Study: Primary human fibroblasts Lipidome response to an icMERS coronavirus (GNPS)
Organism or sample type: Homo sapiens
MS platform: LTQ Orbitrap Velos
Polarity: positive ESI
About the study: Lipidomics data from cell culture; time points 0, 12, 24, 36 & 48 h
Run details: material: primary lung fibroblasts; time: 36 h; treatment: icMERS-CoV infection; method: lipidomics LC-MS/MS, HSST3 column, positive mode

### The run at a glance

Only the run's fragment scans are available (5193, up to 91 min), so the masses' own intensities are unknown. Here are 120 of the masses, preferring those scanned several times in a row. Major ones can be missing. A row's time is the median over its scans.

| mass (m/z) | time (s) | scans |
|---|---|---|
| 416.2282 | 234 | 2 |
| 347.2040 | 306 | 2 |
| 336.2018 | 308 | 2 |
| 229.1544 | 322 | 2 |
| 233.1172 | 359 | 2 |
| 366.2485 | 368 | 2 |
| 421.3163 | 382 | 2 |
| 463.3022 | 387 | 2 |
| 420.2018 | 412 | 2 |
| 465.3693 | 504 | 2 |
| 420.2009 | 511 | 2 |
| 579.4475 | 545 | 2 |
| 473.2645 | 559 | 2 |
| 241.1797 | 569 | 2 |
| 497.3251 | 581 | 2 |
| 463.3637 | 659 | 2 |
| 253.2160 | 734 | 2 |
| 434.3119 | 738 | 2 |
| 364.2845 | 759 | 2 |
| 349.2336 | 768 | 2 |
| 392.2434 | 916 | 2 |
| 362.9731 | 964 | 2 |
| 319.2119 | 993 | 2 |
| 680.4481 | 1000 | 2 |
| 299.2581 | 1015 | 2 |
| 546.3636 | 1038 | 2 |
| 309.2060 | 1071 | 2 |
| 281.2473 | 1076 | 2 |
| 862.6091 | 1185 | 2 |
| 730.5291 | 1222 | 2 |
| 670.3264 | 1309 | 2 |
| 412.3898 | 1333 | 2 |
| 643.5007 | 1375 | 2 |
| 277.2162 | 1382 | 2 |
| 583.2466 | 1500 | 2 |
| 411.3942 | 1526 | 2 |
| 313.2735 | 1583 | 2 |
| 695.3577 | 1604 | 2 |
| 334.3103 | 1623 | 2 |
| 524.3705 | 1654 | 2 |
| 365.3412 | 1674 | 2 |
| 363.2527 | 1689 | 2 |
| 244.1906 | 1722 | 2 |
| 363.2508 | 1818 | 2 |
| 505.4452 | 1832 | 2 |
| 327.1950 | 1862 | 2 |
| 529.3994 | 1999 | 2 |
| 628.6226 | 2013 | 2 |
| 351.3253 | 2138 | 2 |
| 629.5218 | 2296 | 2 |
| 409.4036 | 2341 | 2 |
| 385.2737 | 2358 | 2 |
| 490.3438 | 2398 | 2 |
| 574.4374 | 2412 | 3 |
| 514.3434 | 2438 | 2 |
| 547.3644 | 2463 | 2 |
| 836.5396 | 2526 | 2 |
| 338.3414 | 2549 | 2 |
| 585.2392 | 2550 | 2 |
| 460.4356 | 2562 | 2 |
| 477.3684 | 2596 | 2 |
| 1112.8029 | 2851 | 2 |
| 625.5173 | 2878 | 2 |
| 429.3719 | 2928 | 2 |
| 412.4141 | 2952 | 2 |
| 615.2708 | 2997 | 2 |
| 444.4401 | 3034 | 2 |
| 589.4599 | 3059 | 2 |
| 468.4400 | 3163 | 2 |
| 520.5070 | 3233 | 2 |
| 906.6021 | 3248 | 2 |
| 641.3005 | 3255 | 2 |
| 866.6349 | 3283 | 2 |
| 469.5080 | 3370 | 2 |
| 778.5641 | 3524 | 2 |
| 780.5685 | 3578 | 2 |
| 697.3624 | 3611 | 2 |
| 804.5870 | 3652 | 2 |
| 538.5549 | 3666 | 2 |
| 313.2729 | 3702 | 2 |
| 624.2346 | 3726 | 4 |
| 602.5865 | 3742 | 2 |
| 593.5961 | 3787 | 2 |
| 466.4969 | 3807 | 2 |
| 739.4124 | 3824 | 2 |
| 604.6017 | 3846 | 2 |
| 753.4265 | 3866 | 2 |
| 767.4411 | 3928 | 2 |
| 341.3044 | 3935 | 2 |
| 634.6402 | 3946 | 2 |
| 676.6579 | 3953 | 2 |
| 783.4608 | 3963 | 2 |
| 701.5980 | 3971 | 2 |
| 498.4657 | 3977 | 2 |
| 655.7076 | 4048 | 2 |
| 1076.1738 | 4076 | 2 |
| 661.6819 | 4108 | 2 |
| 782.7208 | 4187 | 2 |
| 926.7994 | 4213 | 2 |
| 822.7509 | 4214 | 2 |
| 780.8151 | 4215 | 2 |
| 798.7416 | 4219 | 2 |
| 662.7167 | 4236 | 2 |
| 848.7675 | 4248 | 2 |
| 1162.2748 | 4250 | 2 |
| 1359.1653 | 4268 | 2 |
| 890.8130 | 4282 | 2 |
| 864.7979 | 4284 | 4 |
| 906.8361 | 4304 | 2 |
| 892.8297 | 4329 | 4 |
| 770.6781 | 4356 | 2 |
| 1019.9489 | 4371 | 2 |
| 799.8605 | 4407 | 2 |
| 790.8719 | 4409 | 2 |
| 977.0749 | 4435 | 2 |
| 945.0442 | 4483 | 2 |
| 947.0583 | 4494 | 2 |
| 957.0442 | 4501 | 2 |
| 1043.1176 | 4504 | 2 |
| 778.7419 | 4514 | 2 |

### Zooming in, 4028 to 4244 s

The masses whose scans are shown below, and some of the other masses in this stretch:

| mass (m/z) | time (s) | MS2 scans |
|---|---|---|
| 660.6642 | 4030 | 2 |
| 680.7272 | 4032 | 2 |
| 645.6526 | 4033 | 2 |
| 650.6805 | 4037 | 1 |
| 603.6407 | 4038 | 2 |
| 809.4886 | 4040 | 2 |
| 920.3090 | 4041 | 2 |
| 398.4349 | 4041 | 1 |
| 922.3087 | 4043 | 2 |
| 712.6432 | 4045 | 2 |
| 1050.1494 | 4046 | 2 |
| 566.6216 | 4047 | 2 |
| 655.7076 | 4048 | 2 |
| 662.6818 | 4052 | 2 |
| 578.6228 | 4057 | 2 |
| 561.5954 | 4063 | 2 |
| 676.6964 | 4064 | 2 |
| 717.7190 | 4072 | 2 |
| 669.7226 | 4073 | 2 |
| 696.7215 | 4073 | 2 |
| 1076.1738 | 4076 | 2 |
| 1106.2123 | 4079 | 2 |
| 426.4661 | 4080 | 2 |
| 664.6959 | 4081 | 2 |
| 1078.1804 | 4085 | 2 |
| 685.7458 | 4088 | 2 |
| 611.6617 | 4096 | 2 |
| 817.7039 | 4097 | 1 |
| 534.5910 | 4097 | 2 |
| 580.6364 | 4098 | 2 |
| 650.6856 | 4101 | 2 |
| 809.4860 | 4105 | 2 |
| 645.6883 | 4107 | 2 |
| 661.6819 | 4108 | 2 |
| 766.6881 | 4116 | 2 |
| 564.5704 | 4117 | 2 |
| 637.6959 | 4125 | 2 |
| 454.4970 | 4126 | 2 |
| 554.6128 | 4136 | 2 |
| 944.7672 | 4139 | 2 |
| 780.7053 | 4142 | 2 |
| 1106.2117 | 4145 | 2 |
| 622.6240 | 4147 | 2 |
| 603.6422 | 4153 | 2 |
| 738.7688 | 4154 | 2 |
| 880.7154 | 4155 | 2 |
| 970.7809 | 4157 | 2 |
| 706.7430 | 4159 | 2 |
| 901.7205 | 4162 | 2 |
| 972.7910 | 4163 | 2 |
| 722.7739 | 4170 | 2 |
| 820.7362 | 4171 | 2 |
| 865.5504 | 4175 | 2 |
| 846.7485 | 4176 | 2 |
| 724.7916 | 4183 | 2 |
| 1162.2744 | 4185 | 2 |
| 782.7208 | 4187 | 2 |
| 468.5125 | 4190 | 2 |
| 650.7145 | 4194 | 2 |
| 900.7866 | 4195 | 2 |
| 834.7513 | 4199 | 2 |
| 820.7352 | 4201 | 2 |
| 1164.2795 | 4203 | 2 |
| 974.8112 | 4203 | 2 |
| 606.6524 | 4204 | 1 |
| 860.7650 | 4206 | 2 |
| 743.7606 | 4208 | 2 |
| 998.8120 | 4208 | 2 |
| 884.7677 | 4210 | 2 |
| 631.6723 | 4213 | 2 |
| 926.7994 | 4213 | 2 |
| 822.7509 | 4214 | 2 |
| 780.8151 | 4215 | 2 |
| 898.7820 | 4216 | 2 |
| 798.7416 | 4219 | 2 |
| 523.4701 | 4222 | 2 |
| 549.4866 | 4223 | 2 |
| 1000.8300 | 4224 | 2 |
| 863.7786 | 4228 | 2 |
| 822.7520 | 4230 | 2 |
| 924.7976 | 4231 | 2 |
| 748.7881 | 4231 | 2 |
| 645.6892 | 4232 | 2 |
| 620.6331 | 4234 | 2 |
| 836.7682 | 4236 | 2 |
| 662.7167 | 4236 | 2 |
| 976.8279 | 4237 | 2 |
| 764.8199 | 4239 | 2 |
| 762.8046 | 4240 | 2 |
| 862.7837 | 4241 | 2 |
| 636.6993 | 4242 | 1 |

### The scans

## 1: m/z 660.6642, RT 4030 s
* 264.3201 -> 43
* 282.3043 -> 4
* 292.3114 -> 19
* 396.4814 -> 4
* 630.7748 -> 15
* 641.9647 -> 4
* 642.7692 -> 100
Tentative composition C44H86NO2+. A better scan would help confirm this. Much of the strong signal is not assigned to this ion.

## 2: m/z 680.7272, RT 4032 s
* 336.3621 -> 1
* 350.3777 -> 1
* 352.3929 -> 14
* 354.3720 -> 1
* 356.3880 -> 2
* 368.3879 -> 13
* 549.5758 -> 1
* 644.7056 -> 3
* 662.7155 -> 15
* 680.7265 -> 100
Losses from the precursor: H2O to 662.7155, 2 H2O to 644.7056.

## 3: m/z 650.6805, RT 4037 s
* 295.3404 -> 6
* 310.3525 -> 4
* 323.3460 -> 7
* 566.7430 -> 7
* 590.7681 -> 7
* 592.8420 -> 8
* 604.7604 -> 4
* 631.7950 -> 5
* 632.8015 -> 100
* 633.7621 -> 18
Tentative composition C43H88NO2+. A better scan would help confirm this.

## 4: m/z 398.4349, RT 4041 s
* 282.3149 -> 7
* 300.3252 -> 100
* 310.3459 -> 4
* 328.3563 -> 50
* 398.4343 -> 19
The ion is C26H56NO+.
Peak formulas, by exact mass: 398.4343 C26H56NO+ precursor; 328.3563 C21H46NO+ (loss of C5H10); 300.3252 C19H42NO+ (loss of C7H14); 282.3149 C19H40N+

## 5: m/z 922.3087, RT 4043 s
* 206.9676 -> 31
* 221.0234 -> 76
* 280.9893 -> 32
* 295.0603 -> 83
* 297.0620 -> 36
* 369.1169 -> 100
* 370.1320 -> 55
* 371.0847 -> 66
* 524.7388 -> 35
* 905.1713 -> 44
Likely siloxane background ion. A better scan would help confirm this.

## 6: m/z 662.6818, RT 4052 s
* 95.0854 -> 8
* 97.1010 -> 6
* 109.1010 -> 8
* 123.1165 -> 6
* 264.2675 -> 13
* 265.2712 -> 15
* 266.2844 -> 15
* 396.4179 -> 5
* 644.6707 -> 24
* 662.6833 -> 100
The ion is C44H88NO2+.
Peak formulas, by exact mass: 662.6833 C44H88NO2+ precursor; 644.6707 C44H86NO+ (loss of H2O); 396.4179 C26H54NO+; 266.2844 C18H36N+; 264.2675 C18H34N+; 123.1165 C9H15+; 109.1010 C8H13+; 97.1010 C7H13+; 95.0854 C7H11+

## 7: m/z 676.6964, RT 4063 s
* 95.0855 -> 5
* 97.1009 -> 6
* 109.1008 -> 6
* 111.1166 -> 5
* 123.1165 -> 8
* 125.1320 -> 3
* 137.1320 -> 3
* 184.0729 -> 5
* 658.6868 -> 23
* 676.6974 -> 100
Level 4: C45H90NO2+.
Peak formulas, by exact mass: 676.6974 C45H90NO2+ precursor; 658.6868 C45H88NO+ (loss of H2O); 137.1320 C10H17+; 125.1320 C9H17+; 123.1165 C9H15+; 111.1166 C8H15+; 109.1008 C8H13+; 97.1009 C7H13+; 95.0855 C7H11+

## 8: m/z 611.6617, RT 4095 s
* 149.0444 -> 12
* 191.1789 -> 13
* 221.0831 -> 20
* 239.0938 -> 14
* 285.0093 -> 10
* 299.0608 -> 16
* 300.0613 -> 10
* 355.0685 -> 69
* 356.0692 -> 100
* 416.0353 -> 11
Unassigned.

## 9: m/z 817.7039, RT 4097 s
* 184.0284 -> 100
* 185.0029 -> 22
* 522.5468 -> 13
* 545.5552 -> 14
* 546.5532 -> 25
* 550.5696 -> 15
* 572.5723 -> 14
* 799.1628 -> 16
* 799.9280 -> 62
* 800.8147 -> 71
Tentative composition C47H96N2O6P+. What was isolated is the M+2 isotope of that ion.

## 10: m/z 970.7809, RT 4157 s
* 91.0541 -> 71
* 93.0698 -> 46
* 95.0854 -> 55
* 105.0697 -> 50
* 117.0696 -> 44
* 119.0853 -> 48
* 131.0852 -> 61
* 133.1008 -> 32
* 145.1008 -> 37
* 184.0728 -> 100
Formula only (level 4): C63H100O6, [M+NH4]+.
Peak formulas, by exact mass: 145.1008 C11H13+; 133.1008 C10H13+; 131.0852 C10H11+; 119.0853 C9H11+; 117.0696 C9H9+; 105.0697 C8H9+; 95.0854 C7H11+; 93.0698 C7H9+; 91.0541 C7H7+

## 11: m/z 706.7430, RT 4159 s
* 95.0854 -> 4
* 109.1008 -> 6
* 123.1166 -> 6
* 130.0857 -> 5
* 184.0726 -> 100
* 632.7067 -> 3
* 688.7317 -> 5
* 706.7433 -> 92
Fragments with one fitting formula: 123.1166 C9H15+, 109.1008 C8H13+.

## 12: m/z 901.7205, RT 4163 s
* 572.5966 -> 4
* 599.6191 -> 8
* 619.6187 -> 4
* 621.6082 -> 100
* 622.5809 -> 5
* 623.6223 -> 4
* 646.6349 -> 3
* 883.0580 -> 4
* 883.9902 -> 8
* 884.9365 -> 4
The ion is C57H98NaO6+. A better scan would help confirm this.

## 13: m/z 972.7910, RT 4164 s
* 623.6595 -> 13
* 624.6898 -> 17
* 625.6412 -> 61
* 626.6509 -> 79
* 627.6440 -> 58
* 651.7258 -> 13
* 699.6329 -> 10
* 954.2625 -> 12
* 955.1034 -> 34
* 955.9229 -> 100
Tentative composition C63H106NO6+. A better scan would help confirm this.

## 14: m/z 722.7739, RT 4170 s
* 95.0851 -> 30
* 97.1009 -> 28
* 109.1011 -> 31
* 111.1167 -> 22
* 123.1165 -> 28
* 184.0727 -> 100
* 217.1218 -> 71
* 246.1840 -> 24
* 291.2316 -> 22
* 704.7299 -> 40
Fragments with one fitting formula: 123.1165 C9H15+, 111.1167 C8H15+, 109.1011 C8H13+, 97.1009 C7H13+, 95.0851 C7H11+.

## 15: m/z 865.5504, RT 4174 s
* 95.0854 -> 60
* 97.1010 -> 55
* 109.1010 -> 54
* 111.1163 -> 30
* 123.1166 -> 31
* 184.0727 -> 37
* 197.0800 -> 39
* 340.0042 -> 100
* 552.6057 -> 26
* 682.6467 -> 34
Fragments with one fitting formula: 123.1166 C9H15+, 111.1163 C8H15+, 109.1010 C8H13+, 97.1010 C7H13+, 95.0854 C7H11+.

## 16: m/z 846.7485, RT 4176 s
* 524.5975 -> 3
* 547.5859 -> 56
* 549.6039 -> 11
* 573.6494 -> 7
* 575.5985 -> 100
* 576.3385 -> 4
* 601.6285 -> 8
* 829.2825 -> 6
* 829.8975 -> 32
The ion is C53H100NO6+. Class: Glycerolipids. A better scan would help confirm this.
Peak formulas, by exact mass: 601.6285 C42H81O+

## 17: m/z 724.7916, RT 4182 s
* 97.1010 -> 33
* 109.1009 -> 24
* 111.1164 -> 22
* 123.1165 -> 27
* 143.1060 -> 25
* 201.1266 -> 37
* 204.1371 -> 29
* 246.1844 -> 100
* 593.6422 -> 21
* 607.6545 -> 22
Fragments with one fitting formula: 123.1165 C9H15+, 111.1164 C8H15+, 109.1009 C8H13+, 97.1010 C7H13+.

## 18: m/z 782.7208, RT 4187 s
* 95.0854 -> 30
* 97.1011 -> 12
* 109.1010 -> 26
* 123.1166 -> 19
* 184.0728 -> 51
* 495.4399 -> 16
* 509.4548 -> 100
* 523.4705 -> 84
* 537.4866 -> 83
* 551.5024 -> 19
Lipid: TG 45:0 (C48H92O6, [M+NH4]+). Sum composition; the individual chains are not resolved.
Peak formulas, by exact mass: 551.5024 C35H67O4+; 537.4866 C34H65O4+; 523.4705 C33H63O4+; 509.4548 C32H61O4+; 495.4399 C31H59O4+; 123.1166 C9H15+; 109.1010 C8H13+; 97.1011 C7H13+; 95.0854 C7H11+

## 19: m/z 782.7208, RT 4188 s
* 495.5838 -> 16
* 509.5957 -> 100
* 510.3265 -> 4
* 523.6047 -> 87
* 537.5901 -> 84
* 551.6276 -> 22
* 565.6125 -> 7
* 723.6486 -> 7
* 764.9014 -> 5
Tentative composition C48H96NO6+.

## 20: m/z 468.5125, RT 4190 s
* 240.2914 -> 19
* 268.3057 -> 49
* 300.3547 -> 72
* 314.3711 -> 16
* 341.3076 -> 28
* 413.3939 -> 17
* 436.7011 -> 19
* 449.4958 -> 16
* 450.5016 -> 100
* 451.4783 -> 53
Tentative composition C31H66NO+. Much of the strong signal is not assigned to this ion.

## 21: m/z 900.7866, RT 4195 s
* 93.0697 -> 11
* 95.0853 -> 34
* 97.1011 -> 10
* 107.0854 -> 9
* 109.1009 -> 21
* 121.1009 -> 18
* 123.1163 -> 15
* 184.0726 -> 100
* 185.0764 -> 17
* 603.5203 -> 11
Fragments with one fitting formula: 123.1163 C9H15+, 121.1009 C9H13+, 109.1009 C8H13+, 107.0854 C8H11+, 97.1011 C7H13+, 95.0853 C7H11+, 93.0697 C7H9+.

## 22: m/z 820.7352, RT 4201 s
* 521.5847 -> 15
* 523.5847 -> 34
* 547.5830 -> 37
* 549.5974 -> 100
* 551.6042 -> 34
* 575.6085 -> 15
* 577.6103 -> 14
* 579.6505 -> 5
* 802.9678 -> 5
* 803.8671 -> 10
C51H98NO6+; most likely C51H94O6 as [M+NH4]+. No structure assigned. Class: Glycerolipids. A better scan would help confirm this.
Peak formulas, by exact mass: 575.6085 C40H79O+; 549.5974 C38H77O+; 547.5830 C38H75O+

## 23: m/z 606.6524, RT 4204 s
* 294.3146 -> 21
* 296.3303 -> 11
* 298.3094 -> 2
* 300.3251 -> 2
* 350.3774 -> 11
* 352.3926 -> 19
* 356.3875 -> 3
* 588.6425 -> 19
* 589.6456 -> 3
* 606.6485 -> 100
Tentative composition C41H84NO+.
Peak formulas, by exact mass: 606.6485 C41H84NO+ precursor; 588.6425 C41H82N+ (loss of H2O); 356.3875 C23H50NO+; 352.3926 C24H50N+; 350.3774 C24H48N+; 300.3251 C19H42NO+; 298.3094 C19H40NO+; 296.3303 C20H42N+; 294.3146 C20H40N+
Possible structures for C41H83NO [M+H]+ (probability): CCCCCCCCC=CCCCCCCCC[N+](C)([O-])CCCCCCCCCCCCCCCCCCCCCC (in silico) 0.19; something else 0.81

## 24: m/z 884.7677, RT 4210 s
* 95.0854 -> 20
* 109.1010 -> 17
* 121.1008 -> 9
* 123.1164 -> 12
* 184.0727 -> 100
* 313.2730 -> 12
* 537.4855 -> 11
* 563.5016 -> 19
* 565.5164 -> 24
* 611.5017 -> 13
Fragments with one fitting formula: 123.1164 C9H15+, 121.1008 C9H13+, 109.1010 C8H13+, 95.0854 C7H11+.

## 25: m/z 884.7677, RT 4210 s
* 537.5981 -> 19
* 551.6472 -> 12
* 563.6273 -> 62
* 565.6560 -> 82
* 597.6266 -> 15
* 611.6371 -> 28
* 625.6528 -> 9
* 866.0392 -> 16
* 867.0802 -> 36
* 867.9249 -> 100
Tentative composition C56H102NO6+.

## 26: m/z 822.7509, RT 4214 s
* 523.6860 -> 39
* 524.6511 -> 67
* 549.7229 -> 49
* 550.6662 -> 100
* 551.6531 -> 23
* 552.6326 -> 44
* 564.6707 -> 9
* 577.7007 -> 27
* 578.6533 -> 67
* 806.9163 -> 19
Tentative composition C51H100NO6+.

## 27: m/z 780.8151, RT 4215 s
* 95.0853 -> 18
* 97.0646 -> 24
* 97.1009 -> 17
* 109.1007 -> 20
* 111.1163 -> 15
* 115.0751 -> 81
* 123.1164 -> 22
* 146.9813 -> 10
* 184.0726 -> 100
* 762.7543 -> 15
Fragments with one fitting formula: 123.1164 C9H15+, 111.1163 C8H15+, 109.1007 C8H13+, 97.1009 C7H13+, 95.0853 C7H11+.

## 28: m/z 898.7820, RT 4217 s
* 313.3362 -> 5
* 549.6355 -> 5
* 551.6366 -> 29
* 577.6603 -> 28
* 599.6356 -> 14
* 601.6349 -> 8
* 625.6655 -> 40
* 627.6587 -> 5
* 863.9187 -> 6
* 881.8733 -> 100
Tentative composition C57H104NO6+. A better scan would help confirm this.

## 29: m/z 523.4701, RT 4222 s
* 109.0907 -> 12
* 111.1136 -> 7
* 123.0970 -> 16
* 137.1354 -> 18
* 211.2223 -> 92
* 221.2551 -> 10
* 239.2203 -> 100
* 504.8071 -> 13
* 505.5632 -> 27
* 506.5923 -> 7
The ion is C33H63O4+. A better scan would help confirm this.

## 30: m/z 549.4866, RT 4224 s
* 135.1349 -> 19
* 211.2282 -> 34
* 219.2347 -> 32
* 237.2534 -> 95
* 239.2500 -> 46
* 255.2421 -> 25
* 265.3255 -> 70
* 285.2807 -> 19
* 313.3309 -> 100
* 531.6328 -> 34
The ion is C35H65O4+. A better scan would help confirm this.

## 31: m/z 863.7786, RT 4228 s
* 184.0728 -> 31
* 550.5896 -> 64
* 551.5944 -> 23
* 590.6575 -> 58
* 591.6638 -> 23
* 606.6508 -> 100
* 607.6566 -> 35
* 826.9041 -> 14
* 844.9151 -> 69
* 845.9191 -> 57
No confident match or formula.

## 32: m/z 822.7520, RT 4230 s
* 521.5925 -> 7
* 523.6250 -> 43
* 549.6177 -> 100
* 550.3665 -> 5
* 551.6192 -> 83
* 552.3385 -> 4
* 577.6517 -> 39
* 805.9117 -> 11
The ion is C51H100NO6+. Class: Glycerolipids. A better scan would help confirm this.

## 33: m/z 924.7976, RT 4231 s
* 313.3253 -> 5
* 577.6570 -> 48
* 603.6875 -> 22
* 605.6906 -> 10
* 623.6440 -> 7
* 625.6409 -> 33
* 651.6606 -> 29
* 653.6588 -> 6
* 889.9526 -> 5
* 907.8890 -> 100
Tentative composition C59H106NO6+.

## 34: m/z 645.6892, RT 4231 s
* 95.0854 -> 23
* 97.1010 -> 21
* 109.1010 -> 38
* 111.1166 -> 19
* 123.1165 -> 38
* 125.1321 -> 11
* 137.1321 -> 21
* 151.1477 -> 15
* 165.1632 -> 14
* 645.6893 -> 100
Ranked ion formulas (unconfirmed): C45H89O+ 0.47. Fragments with one fitting formula: 165.1632 C12H21+, 151.1477 C11H19+, 137.1321 C10H17+, 125.1321 C9H17+, 123.1165 C9H15+, 111.1166 C8H15+, 109.1010 C8H13+, 97.1010 C7H13+, 95.0854 C7H11+.

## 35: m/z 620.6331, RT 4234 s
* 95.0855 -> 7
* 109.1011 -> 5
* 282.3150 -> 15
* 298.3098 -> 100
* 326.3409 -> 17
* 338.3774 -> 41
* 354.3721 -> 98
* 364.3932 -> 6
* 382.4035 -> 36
The ion is C41H82NO2+.
Peak formulas, by exact mass: 382.4035 C25H52NO+; 364.3932 C25H50N+; 354.3721 C23H48NO+; 338.3774 C23H48N+; 326.3409 C21H44NO+; 298.3098 C19H40NO+; 282.3150 C19H40N+; 109.1011 C8H13+; 95.0855 C7H11+

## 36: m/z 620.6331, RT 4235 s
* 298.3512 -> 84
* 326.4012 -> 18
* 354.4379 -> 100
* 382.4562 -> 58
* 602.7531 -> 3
The ion is C41H82NO2+. A better scan would help confirm this. Much of the strong signal is not assigned to this ion.

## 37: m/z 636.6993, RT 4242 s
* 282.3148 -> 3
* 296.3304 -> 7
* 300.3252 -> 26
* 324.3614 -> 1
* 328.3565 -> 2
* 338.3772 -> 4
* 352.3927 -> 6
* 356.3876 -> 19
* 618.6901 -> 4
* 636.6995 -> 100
Tentative composition C43H90NO+.
Peak formulas, by exact mass: 636.6995 C43H90NO+ precursor; 618.6901 C43H88N+ (loss of H2O); 356.3876 C23H50NO+; 352.3927 C24H50N+; 338.3772 C23H48N+; 328.3565 C21H46NO+; 324.3614 C22H46N+; 300.3252 C19H42NO+; 296.3304 C20H42N+; 282.3148 C19H40N+

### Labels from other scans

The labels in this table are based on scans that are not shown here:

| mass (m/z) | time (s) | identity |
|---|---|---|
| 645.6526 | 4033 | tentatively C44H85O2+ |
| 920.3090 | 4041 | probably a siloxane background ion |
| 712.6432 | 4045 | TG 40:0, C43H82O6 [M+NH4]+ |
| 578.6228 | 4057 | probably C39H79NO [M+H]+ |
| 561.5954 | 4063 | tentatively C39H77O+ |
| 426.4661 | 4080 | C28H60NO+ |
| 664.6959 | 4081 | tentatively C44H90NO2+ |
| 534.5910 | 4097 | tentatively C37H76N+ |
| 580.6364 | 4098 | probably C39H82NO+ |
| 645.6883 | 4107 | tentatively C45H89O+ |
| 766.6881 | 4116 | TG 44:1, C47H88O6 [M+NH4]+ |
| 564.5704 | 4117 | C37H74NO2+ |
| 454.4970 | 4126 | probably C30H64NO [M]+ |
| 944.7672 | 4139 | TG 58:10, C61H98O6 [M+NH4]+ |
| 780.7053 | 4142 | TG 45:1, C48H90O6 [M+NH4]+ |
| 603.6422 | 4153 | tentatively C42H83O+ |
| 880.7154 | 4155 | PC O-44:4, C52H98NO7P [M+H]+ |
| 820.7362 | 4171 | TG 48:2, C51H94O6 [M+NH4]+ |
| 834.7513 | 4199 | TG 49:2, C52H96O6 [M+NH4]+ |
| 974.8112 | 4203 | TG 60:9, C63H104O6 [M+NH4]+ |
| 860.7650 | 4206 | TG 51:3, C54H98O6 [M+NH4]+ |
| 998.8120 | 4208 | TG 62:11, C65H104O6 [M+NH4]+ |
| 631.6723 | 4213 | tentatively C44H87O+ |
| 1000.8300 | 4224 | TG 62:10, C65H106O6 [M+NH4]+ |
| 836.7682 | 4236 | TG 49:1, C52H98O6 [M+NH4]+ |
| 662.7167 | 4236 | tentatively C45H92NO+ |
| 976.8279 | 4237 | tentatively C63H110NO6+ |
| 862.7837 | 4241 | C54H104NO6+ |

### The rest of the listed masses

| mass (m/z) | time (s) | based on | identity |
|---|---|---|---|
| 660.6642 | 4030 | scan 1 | tentatively C44H86NO2+ (the spectrum may be mixed) |
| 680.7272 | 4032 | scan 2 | not assigned |
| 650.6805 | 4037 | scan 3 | tentatively C43H88NO2+ |
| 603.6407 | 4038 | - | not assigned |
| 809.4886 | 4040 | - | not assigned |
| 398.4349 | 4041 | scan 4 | C26H56NO+ |
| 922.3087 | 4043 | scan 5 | probably a siloxane background ion |
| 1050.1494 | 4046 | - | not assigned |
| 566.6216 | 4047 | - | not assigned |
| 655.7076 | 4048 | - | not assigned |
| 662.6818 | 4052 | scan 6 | C44H88NO2+ |
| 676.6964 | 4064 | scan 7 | C45H90NO2+ |
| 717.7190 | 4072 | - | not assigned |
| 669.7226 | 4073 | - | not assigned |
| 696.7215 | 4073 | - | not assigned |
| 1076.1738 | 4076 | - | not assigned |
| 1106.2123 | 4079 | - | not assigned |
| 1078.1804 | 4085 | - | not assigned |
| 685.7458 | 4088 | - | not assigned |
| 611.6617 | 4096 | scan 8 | not assigned |
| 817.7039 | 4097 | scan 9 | perhaps an isotope peak of C47H96N2O6P+ |
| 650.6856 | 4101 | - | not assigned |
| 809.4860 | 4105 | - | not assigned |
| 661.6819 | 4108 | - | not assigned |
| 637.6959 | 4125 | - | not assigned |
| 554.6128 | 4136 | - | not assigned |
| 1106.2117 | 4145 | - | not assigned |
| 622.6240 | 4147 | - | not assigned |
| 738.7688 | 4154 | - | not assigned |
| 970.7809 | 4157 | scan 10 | probably C63H100O6 [M+NH4]+ |
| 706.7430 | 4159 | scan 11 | not assigned |
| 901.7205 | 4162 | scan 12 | probably C57H98NaO6+ |
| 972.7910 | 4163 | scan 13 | tentatively C63H106NO6+ |
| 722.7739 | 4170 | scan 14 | not assigned |
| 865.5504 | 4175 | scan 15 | not assigned |
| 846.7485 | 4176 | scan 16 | probably C53H100NO6+ |
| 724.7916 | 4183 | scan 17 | not assigned |
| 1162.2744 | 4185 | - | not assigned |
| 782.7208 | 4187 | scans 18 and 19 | TG 45:0, C48H92O6 [M+NH4]+ |
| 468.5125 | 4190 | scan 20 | tentatively C31H66NO+ (the spectrum may be mixed) |
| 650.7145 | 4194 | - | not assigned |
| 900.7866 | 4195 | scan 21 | not assigned |
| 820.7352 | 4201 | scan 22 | probably C51H94O6 [M+NH4]+ |
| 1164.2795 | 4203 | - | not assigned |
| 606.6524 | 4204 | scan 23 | tentatively C41H84NO+ |
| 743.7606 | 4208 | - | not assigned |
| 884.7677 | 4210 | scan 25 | tentatively C56H102NO6+ |
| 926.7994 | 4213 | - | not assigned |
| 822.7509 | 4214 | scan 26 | tentatively C51H100NO6+ |
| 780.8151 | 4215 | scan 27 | not assigned |
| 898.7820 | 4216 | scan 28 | tentatively C57H104NO6+ |
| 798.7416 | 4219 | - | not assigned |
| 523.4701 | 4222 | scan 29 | probably C33H63O4+ |
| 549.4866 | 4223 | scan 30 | probably C35H65O4+ |
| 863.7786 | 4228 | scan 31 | not assigned |
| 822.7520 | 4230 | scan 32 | probably C51H100NO6+ |
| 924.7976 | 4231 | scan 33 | tentatively C59H106NO6+ |
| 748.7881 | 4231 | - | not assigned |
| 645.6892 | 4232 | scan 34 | not assigned |
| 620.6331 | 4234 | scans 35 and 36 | C41H82NO2+ |
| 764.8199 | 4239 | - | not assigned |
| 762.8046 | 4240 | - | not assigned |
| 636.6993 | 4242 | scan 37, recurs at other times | tentatively C43H90NO+ (perhaps background, or a peak's tail) |